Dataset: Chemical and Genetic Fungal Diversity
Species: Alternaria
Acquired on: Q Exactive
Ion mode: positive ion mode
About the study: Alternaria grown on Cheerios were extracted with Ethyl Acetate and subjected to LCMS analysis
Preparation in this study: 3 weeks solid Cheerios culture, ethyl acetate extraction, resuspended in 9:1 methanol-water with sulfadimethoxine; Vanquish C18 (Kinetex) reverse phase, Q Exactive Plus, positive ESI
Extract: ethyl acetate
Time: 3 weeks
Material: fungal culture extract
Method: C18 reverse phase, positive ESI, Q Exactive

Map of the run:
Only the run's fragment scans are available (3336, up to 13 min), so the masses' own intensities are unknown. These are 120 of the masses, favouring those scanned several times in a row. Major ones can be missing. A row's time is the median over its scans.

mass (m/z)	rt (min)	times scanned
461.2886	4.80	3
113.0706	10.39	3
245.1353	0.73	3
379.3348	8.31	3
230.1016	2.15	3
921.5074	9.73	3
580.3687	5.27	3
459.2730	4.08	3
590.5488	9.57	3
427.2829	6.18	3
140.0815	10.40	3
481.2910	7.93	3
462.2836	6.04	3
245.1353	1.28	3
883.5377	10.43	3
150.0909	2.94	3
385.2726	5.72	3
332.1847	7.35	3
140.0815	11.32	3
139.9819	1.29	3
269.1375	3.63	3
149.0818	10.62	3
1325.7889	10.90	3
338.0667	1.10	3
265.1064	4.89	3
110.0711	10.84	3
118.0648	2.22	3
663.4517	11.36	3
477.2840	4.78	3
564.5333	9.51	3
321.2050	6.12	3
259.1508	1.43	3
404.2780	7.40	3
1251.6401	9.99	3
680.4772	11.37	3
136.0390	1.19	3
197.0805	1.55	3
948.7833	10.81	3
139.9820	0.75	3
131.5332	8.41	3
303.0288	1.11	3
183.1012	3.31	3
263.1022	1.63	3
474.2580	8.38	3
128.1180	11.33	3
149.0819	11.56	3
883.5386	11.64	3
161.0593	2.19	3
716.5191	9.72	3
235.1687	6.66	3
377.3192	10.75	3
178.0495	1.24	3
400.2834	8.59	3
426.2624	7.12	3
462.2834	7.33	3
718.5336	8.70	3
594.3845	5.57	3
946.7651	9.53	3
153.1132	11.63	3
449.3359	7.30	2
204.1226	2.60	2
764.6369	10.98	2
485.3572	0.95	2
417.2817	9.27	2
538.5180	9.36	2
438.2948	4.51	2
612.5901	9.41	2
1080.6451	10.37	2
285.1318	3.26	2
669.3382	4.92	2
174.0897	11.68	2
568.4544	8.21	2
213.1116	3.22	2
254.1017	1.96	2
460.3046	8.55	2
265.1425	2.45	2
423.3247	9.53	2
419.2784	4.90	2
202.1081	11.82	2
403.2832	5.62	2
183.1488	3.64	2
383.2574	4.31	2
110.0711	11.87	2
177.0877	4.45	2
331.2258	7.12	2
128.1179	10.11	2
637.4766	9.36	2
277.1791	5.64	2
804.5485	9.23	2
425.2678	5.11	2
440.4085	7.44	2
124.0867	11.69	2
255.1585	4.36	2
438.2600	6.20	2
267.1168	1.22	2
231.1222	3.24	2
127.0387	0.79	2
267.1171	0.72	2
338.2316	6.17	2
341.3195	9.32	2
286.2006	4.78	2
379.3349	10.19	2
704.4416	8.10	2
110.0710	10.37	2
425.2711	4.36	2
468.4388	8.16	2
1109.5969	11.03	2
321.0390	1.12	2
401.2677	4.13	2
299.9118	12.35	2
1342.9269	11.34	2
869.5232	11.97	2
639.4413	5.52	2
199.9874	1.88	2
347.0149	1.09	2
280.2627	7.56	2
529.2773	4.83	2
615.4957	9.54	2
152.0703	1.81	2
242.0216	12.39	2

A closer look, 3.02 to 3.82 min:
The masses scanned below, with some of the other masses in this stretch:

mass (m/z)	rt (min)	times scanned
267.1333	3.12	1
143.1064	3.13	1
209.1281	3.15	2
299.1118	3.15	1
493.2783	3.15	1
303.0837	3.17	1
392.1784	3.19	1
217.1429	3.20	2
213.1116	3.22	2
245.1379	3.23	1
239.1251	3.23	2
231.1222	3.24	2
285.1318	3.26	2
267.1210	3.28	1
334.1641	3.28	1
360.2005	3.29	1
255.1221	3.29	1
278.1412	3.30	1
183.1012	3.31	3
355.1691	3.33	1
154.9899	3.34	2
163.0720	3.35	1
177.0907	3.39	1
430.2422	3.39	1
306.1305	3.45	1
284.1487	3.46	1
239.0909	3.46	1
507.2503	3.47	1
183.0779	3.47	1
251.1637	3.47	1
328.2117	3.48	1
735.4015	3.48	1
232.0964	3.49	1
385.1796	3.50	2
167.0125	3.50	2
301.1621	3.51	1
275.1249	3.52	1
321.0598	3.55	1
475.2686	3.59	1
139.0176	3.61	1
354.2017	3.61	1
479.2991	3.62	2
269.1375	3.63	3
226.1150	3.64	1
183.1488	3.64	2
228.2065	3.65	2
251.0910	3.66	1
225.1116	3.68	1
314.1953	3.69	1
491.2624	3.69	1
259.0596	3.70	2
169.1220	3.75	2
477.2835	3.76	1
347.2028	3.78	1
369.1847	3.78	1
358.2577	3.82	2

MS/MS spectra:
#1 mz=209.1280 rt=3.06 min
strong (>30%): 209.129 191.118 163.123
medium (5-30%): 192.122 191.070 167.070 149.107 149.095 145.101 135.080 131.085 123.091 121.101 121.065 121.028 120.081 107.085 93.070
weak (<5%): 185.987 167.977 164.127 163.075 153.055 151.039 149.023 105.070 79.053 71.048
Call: Ion formula C11H17N2O2+; adduct and structure open.
Assigned peaks:
  71.048 C4H7O+
  93.070 C7H9+
  107.085 C8H11+
  120.081 C8H10N+ (C3H7NO2 lost)
  121.028 C7H5O2+ (C4H12N2 lost)
  121.065 C8H9O+ (C3H8N2O lost)
  121.101 C9H13+ (C2H4N2O2 lost)
  123.091 C7H11N2+ (C4H6O2 lost)
  131.085 C10H11+ (CH6N2O2 lost)
  135.080 C9H11O+ (C2H6N2O lost)
  149.095 C10H13O+ (CH4N2O lost)
  149.107 C9H13N2+ (C2H4O2 lost)
  163.075 C10H11O2+ (CH6N2 lost)
  163.123 C10H15N2+ (CH2O2 lost)
  191.118 C11H15N2O+ (H2O lost)
  209.129 C11H17N2O2+ (precursor)

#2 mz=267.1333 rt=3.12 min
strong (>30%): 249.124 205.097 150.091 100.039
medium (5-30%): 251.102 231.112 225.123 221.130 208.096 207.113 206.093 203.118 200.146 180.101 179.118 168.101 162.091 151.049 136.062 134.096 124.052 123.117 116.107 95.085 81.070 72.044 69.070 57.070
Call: C13H19N2O4+; most likely C13H18N2O4 as [M+H]+. No structure assigned.
Assigned peaks:
  57.070 C4H9+
  69.070 C5H9+
  72.044 C3H6NO+
  81.070 C6H9+
  95.085 C7H11+
  100.039 C4H6NO2+
  116.107 C6H14NO+
  123.117 C9H15+
  124.052 C7H8O2+•
  134.096 C9H12N+
  150.091 C9H12NO+
  151.049 C7H7N2O2+
  162.091 C10H12NO+
  168.101 C9H14NO2+ (C4H5NO2 lost)
  179.118 C10H15N2O+ (C3H4O3 lost)
  180.101 C10H14NO2+ (C3H5NO2 lost)
  203.118 C12H15N2O+ (CH2O2 + H2O lost)
  205.097 C11H13N2O2+ (C2H6O2 lost)
  206.093 C12H14O3+•
  207.113 C11H15N2O2+ (C2H4O2 lost)
  208.096 C11H14NO3+ (C2H5NO lost)
  225.123 C11H17N2O3+ (C2H2O lost)
  231.112 C13H15N2O2+ (2 H2O lost)
  251.102 C12H15N2O4+ (CH4 lost)

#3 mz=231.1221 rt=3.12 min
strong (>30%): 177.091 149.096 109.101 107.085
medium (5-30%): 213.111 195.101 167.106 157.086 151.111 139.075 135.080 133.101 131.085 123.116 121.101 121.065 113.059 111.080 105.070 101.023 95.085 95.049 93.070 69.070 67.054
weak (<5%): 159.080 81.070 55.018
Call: C11H19O5+; most likely C11H18O5 as [M+H]+. No structure assigned.
Assigned peaks:
  55.018 C3H3O+
  67.054 C5H7+
  69.070 C5H9+
  81.070 C6H9+
  93.070 C7H9+
  95.049 C6H7O+
  95.085 C7H11+
  101.023 C4H5O3+
  105.070 C8H9+
  107.085 C8H11+
  109.101 C8H13+
  111.080 C7H11O+
  113.059 C6H9O2+
  121.065 C8H9O+
  121.101 C9H13+
  123.116 C9H15+
  131.085 C10H11+
  133.101 C10H13+
  135.080 C9H11O+
  139.075 C8H11O2+ (C3H8O3 lost)
  149.096 C10H13O+
  151.111 C10H15O+ (CH4O4 lost)
  157.086 C8H13O3+ (C3H6O2 lost)
  159.080 C11H11O+
  167.106 C10H15O2+ (CH2O2 + H2O lost)
  177.091 C11H13O2+ (3 H2O lost)
  195.101 C11H15O3+ (2 H2O lost)
  213.111 C11H17O4+ (H2O lost)

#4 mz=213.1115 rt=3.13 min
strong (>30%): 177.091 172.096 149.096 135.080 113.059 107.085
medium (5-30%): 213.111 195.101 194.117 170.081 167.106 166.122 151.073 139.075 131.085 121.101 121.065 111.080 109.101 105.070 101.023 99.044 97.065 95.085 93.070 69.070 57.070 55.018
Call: Appears at about the same time as scan 3, and together they fit one molecule, C11H18O5, as [M+H]+ there and [M+H-H2O]+ here. That would make the ion C11H17O4+.
Assigned peaks:
  55.018 C3H3O+
  57.070 C4H9+
  69.070 C5H9+
  93.070 C7H9+
  95.085 C7H11+
  97.065 C6H9O+
  99.044 C5H7O2+
  101.023 C4H5O3+
  105.070 C8H9+
  107.085 C8H11+
  109.101 C8H13+
  111.080 C7H11O+
  113.059 C6H9O2+
  121.065 C8H9O+ (C3H8O3 lost)
  121.101 C9H13+ (C2H4O4 lost)
  131.085 C10H11+
  135.080 C9H11O+ (C2H6O3 lost)
  139.075 C8H11O2+ (C3H6O2 lost)
  149.096 C10H13O+ (CH2O2 + H2O lost)
  167.106 C10H15O2+ (CH2O2 lost)
  177.091 C11H13O2+ (2 H2O lost)
  195.101 C11H15O3+ (H2O lost)
  213.111 C11H17O4+ (precursor)

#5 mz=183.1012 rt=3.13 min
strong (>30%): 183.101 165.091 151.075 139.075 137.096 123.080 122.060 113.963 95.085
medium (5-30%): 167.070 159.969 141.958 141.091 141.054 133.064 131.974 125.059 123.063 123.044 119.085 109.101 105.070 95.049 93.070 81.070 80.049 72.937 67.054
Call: Ion formula C10H15O3+; adduct and structure open.
Assigned peaks:
  67.054 C5H7+
  81.070 C6H9+
  93.070 C7H9+ (C3H6O3 lost)
  95.049 C6H7O+ (C4H8O2 lost)
  95.085 C7H11+ (C3H4O3 lost)
  105.070 C8H9+ (C2H6O3 lost)
  109.101 C8H13+ (C2H2O3 lost)
  119.085 C9H11+ (CH2O2 + H2O lost)
  123.044 C7H7O2+ (C3H8O lost)
  123.080 C8H11O+ (C2H4O2 lost)
  125.059 C7H9O2+ (C3H6O lost)
  133.064 C9H9O+
  137.096 C9H13O+ (CH2O2 lost)
  139.075 C8H11O2+ (C2H4O lost)
  141.054 C7H9O3+ (C3H6 lost)
  141.091 C8H13O2+ (C2H2O lost)
  151.075 C9H11O2+ (CH4O lost)
  165.091 C10H13O2+ (H2O lost)
  167.070 C9H11O3+ (CH4 lost)
  183.101 C10H15O3+ (precursor)

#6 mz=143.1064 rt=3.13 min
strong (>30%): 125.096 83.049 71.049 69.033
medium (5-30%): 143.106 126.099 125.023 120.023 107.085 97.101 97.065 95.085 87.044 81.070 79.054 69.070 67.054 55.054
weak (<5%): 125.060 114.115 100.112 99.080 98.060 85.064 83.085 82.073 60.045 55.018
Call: Ion formula C8H15O2+; adduct and structure open.
Assigned peaks:
  55.054 C4H7+ (C4H8O2 lost)
  67.054 C5H7+ (C3H8O2 lost)
  69.033 C4H5O+ (C4H10O lost)
  69.070 C5H9+ (C3H6O2 lost)
  71.049 C4H7O+ (C4H8O lost)
  79.054 C6H7+
  81.070 C6H9+ (C2H6O2 lost)
  83.049 C5H7O+ (C3H8O lost)
  87.044 C4H7O2+ (C4H8 lost)
  95.085 C7H11+ (CH4O2 lost)
  97.065 C6H9O+ (C2H6O lost)
  97.101 C7H13+ (CH2O2 lost)
  107.085 C8H11+ (2 H2O lost)
  125.096 C8H13O+ (H2O lost)
  143.106 C8H15O2+ (precursor)

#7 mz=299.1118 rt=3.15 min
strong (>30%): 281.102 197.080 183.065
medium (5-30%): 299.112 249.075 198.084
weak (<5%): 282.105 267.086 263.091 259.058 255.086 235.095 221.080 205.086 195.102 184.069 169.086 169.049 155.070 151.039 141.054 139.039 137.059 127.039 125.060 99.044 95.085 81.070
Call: C14H19O7+; most likely C14H18O7 as [M+H]+. No structure assigned.
Assigned peaks:
  169.049 C8H9O4+
  169.086 C9H13O3+
  183.065 C9H11O4+
  197.080 C10H13O4+
  249.075 C13H13O5+
  267.086 C13H15O6+ (CH4O lost)
  281.102 C14H17O6+ (H2O lost)
  299.112 C14H19O7+ (precursor)
Possible structures for C14H18O7 [M+H]+ (probability):
  COc1cc(C(C)(O)C(O)C(C)=CC(=O)O)oc(=O)c1C (in silico) 10%
  other 90%

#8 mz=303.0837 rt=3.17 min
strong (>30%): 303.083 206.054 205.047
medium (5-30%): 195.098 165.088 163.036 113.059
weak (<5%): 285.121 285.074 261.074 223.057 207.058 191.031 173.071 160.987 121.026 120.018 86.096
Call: C14H16NaO6+; most likely C14H16O6 as [M+Na]+. No structure assigned.
Assigned peaks:
  113.059 C6H9O2+
  163.036 C7H8NaO3+
  205.047 C9H10NaO4+ (C5H6O2 lost)
  206.054 C9H11NaO4+•
  303.083 C14H16NaO6+ (precursor)
Possible structures for C14H16O6 [M+Na]+ (probability):
  COc1cc(C(C)(O)C2OC(=O)C=C2C)oc(=O)c1C (in silico) 14%
  COC1=CC(=O)OC2(C)C1C1C(OC)=CC(=O)OC12C 4%
  other 82%

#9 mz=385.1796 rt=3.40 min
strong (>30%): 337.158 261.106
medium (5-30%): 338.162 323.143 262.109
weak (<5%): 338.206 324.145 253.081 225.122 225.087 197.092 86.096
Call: Tentative composition C13H26N6NaO6+.
Assigned peaks:
  261.106 C8H15N5O5+•
  323.143 C11H20N6NaO4+ (C2H6O2 lost)
  337.158 C12H22N6NaO4+ (CH4O2 lost)
Possible structures for C13H26N6O6 [M+Na]+ (probability):
  COCN(COC)c1nc(N(CO)CO)nc(N(COC)COC)n1 32%
  COCN(CO)c1nc(N(CO)COC)nc(N(COC)COC)n1 12%
  other 56%

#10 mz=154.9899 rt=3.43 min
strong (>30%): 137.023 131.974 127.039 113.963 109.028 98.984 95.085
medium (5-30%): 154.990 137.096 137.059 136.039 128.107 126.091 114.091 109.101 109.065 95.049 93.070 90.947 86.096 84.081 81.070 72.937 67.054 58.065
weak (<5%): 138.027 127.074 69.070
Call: Likely iron adduct ion: FeC4H7N2O+.

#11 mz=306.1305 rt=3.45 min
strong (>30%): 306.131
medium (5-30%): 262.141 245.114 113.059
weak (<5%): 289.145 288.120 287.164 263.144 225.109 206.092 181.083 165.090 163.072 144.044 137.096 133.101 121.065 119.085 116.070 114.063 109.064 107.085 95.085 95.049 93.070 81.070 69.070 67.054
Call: C14H21NNaO5+; most likely C14H21NO5 as [M+Na]+. No structure assigned.
Assigned peaks:
  67.054 C5H7+
  69.070 C5H9+
  81.070 C6H9+
  93.070 C7H9+
  95.049 C6H7O+
  95.085 C7H11+
  107.085 C8H11+
  109.064 C7H9O+
  113.059 C6H9O2+
  116.070 C5H10NO2+
  119.085 C9H11+
  121.065 C8H9O+
  133.101 C10H13+
  137.096 C9H13O+
  144.044 C9H6NO+
  163.072 C8H12NaO2+
  165.090 C10H13O2+
  181.083 C8H14NaO3+
  225.109 C10H18NaO4+ (C4H3NO lost)
  245.114 C13H18NaO3+ (CH3NO2 lost)
  262.141 C13H21NNaO3+ (CO2 lost)
  288.120 C14H19NNaO4+ (H2O lost)
  306.131 C14H21NNaO5+ (precursor)

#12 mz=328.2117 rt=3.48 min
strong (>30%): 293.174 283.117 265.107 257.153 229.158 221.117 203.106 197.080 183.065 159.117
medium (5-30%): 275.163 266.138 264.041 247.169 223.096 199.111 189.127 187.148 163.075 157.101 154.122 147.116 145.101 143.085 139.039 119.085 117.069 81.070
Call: C17H30NO5+; most likely C17H26O5 as [M+NH4]+. No structure assigned.
Assigned peaks:
  81.070 C6H9+
  117.069 C9H9+
  119.085 C9H11+
  139.039 C7H7O3+
  143.085 C11H11+
  145.101 C11H13+
  147.116 C11H15+
  154.122 C9H16NO+
  157.101 C12H13+
  159.117 C12H15+
  163.075 C10H11O2+
  183.065 C9H11O4+
  187.148 C14H19+
  197.080 C10H13O4+
  199.111 C14H15O+
  229.158 C16H21O+
  247.169 C16H23O2+
  257.153 C17H21O2+
  266.138 C14H20NO4+
  275.163 C17H23O3+ (2 H2O + NH3 lost)
  293.174 C17H25O4+ (H2O + NH3 lost)

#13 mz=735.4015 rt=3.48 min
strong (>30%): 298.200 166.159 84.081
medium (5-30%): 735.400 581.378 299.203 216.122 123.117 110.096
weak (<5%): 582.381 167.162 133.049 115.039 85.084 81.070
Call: Small ions: 166.159 C11H20N+, 123.117 C9H15+, 110.096 C7H12N+, 84.081 C5H10N+. Possible markers: 84.081 (lysine or pipecolate immonium).

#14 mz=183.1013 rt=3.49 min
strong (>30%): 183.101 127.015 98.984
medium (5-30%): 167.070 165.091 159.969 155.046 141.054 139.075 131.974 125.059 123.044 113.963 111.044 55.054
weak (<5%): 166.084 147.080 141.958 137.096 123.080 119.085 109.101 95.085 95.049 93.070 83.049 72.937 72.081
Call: Ion formula C10H15O3+; adduct and structure open. Some main peaks are unassigned, so the spectrum may be mixed.

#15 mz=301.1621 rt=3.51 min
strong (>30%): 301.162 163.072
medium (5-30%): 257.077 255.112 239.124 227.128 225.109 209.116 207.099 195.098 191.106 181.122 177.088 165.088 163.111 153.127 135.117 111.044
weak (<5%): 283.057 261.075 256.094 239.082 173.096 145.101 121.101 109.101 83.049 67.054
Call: C11H21N6O4+; most likely C11H20N6O4 as [M+H]+. No structure assigned. A better scan would help confirm this.
Assigned peaks:
  83.049 C5H7O+
  111.044 C6H7O2+
  163.072 C6H7N6+
  165.088 C6H9N6+
  195.098 C7H11N6O+
  207.099 C8H11N6O+
  225.109 C8H13N6O2+ (C3H8O2 lost)
  239.124 C9H15N6O2+ (C2H6O2 lost)
  301.162 C11H21N6O4+ (precursor)
Possible structures (probability):
  COCNc1nc(N(CO)COC)nc(N(CO)COC)n1 as [M+H-H2O]+ 13%
  COCNc1nc(NC(C)=O)nc(N(COC)COC)n1 as [M+H]+ 5%
  COCN(CO)c1nc(NCO)nc(N(COC)COC)n1 as [M+H-H2O]+ 5%
  COCNc1nc(N(C)COC)nc(N(C=O)COC)n1 as [M+H]+ 3%
  other 74%

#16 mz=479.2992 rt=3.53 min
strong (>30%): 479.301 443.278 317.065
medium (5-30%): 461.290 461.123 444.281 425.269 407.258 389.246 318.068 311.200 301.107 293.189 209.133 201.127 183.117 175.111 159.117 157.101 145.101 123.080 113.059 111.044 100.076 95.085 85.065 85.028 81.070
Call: C27H43O7+; most likely C27H42O7 as [M+H]+. No structure assigned.
Assigned peaks:
  81.070 C6H9+
  85.028 C4H5O2+
  85.065 C5H9O+
  95.085 C7H11+
  111.044 C6H7O2+
  113.059 C6H9O2+
  123.080 C8H11O+
  145.101 C11H13+
  157.101 C12H13+
  159.117 C12H15+
  175.111 C12H15O+
  183.117 C14H15+
  201.127 C14H17O+
  209.133 C16H17+
  389.246 C27H33O2+
  407.258 C27H35O3+
  425.269 C27H37O4+ (3 H2O lost)
  443.278 C27H39O5+ (2 H2O lost)
  461.290 C27H41O6+ (H2O lost)
  479.301 C27H43O7+ (precursor)

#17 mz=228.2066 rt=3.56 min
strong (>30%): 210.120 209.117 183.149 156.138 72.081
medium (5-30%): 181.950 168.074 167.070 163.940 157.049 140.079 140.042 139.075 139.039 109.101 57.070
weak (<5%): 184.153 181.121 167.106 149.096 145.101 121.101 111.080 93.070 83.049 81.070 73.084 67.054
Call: Ion formula C12H26N3O+; adduct and structure open. A better scan would help confirm this.
Assigned peaks:
  57.070 C4H9+
  67.054 C5H7+
  72.081 C4H10N+
  83.049 C5H7O+
  109.101 C8H13+
  156.138 C9H18NO+ (C3H8N2 lost)
  183.149 C10H19N2O+ (C2H7N lost)

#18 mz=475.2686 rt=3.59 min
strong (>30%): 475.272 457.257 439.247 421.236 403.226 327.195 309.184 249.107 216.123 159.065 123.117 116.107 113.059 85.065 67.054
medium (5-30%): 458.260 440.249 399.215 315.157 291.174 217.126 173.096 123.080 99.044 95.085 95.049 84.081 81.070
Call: Mass differences fit H2O to 457.257, 2 H2O to 439.247. Small ions: 159.065 C7H11O4+, 123.117 C9H15+, 123.080 C8H11O+, 116.107 C6H14NO+, 113.059 C6H9O2+, 99.044 C5H7O2+, 95.085 C7H11+, 95.049 C6H7O+, 85.065 C5H9O+, 84.081 C5H10N+, 81.070 C6H9+, 67.054 C5H7+. Possible markers: 84.081 (lysine or pipecolate immonium).

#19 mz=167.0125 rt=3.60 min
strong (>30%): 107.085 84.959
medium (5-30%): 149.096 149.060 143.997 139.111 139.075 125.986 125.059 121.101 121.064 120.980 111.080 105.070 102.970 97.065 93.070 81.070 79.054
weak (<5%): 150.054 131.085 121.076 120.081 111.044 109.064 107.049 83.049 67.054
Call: Reads as inorganic or metal-containing ion. A better scan would help confirm this.

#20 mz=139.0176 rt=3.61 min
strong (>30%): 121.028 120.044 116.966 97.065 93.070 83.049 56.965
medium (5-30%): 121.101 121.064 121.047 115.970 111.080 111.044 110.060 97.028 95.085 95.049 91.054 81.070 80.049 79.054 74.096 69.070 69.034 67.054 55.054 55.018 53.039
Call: Small ions: 55.054 C4H7+.

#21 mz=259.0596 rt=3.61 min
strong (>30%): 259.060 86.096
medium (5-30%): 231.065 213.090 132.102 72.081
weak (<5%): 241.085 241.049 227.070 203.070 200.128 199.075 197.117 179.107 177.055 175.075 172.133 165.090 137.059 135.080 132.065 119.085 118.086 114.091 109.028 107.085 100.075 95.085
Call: Mass differences fit CO to 231.065. Small ions: 132.065 C5H10NO3+, 118.086 C5H12NO2+, 109.028 C6H5O2+, 100.075 C5H10NO+, 72.081 C4H10N+.

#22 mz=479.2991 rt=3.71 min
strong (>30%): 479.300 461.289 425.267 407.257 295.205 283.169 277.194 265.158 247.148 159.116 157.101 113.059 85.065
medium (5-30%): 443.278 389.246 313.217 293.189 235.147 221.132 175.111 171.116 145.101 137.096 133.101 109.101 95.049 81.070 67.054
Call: C27H43O7+; most likely C27H42O7 as [M+H]+. No structure assigned.
Assigned peaks:
  67.054 C5H7+
  81.070 C6H9+
  85.065 C5H9O+
  95.049 C6H7O+
  109.101 C8H13+
  113.059 C6H9O2+
  133.101 C10H13+
  137.096 C9H13O+
  145.101 C11H13+
  157.101 C12H13+
  159.116 C12H15+
  171.116 C13H15+
  175.111 C12H15O+
  221.132 C17H17+
  235.147 C18H19+
  247.148 C19H19+
  313.217 C21H29O2+
  389.246 C27H33O2+
  407.257 C27H35O3+
  425.267 C27H37O4+ (3 H2O lost)
  443.278 C27H39O5+ (2 H2O lost)
  461.289 C27H41O6+ (H2O lost)
  479.300 C27H43O7+ (precursor)

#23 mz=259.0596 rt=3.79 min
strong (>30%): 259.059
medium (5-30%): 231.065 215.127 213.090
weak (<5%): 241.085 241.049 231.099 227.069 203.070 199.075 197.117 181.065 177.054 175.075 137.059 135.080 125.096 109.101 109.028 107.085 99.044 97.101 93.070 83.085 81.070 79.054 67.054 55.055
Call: Tentative composition C14H11O5+.

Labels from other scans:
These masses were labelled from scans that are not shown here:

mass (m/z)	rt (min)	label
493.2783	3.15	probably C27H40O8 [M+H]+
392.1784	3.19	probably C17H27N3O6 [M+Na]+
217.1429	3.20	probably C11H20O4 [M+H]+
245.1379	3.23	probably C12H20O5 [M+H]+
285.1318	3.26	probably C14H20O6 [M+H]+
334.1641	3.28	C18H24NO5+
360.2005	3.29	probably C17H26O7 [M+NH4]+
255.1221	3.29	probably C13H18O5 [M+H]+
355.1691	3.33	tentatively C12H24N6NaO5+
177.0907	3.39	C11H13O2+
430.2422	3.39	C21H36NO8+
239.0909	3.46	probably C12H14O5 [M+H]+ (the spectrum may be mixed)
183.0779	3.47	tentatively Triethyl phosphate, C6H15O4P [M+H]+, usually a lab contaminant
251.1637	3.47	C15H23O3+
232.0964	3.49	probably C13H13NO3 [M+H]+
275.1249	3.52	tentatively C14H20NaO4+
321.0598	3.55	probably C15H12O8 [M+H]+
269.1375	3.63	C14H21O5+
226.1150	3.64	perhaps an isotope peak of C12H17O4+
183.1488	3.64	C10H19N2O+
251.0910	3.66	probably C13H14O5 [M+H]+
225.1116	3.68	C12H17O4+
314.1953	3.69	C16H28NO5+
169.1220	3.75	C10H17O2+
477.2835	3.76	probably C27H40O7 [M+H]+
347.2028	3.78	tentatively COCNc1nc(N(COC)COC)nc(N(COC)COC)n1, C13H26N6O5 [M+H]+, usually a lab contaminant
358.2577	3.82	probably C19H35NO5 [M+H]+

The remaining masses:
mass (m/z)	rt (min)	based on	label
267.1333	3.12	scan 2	probably C13H18N2O4 [M+H]+
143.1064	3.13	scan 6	C8H15O2+
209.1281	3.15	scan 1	C11H17N2O2+
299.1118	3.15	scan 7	probably C14H18O7 [M+H]+
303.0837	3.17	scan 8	probably C14H16O6 [M+Na]+
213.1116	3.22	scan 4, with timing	probably [M+H-H2O]+ of the molecule that gives 231.1222 (C11H18O5)
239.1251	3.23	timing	probably [M+Na]+ of the molecule that gives 217.1429 (C11H20O4)
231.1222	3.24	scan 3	probably C11H18O5 [M+H]+
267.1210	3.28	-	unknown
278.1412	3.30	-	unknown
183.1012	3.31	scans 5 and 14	C10H15O3+
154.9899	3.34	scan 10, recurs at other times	probably an iron adduct ion (perhaps background, or a peak's tail)
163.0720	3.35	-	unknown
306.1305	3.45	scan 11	probably C14H21NO5 [M+Na]+
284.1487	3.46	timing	probably [M+H]+ of the molecule that gives 306.1305 (C14H21NO5)
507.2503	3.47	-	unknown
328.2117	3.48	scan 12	probably C17H26O5 [M+NH4]+
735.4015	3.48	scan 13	unknown
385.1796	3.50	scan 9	tentatively C13H26N6NaO6+
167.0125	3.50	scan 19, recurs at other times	probably an inorganic or metal-containing ion (perhaps background, or a peak's tail)
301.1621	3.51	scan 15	probably C11H20N6O4 [M+H]+
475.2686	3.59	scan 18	unknown
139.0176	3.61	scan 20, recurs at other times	unknown (perhaps background, or a peak's tail)
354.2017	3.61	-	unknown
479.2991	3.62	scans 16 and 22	probably C27H42O7 [M+H]+
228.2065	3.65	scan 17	probably C12H26N3O+
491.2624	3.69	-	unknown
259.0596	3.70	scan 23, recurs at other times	tentatively C14H11O5+ (perhaps background, or a peak's tail)
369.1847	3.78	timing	probably [M+Na]+ of the molecule that gives 347.2028 (tentatively COCNc1nc(N(COC)COC)nc(N(COC)COC)n1), usually a lab contaminant

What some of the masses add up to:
- At 3.20 min, 2 masses probably come from one molecule, C11H20O4: 217.1429 [M+H]+ and 239.1251 [M+Na]+.
- At 3.24 min, 2 masses probably come from one molecule, C11H18O5: 231.1222 [M+H]+ and 213.1116 [M+H-H2O]+.
- At 3.45 min, 2 masses probably come from one molecule, C14H21NO5: 306.1305 [M+Na]+ and 284.1487 [M+H]+.
- At 3.78 min, 2 masses probably come from one molecule, tentatively COCNc1nc(N(COC)COC)nc(N(COC)COC)n1 (C13H26N6O5), usually a lab contaminant: 347.2028 [M+H]+ and 369.1847 [M+Na]+.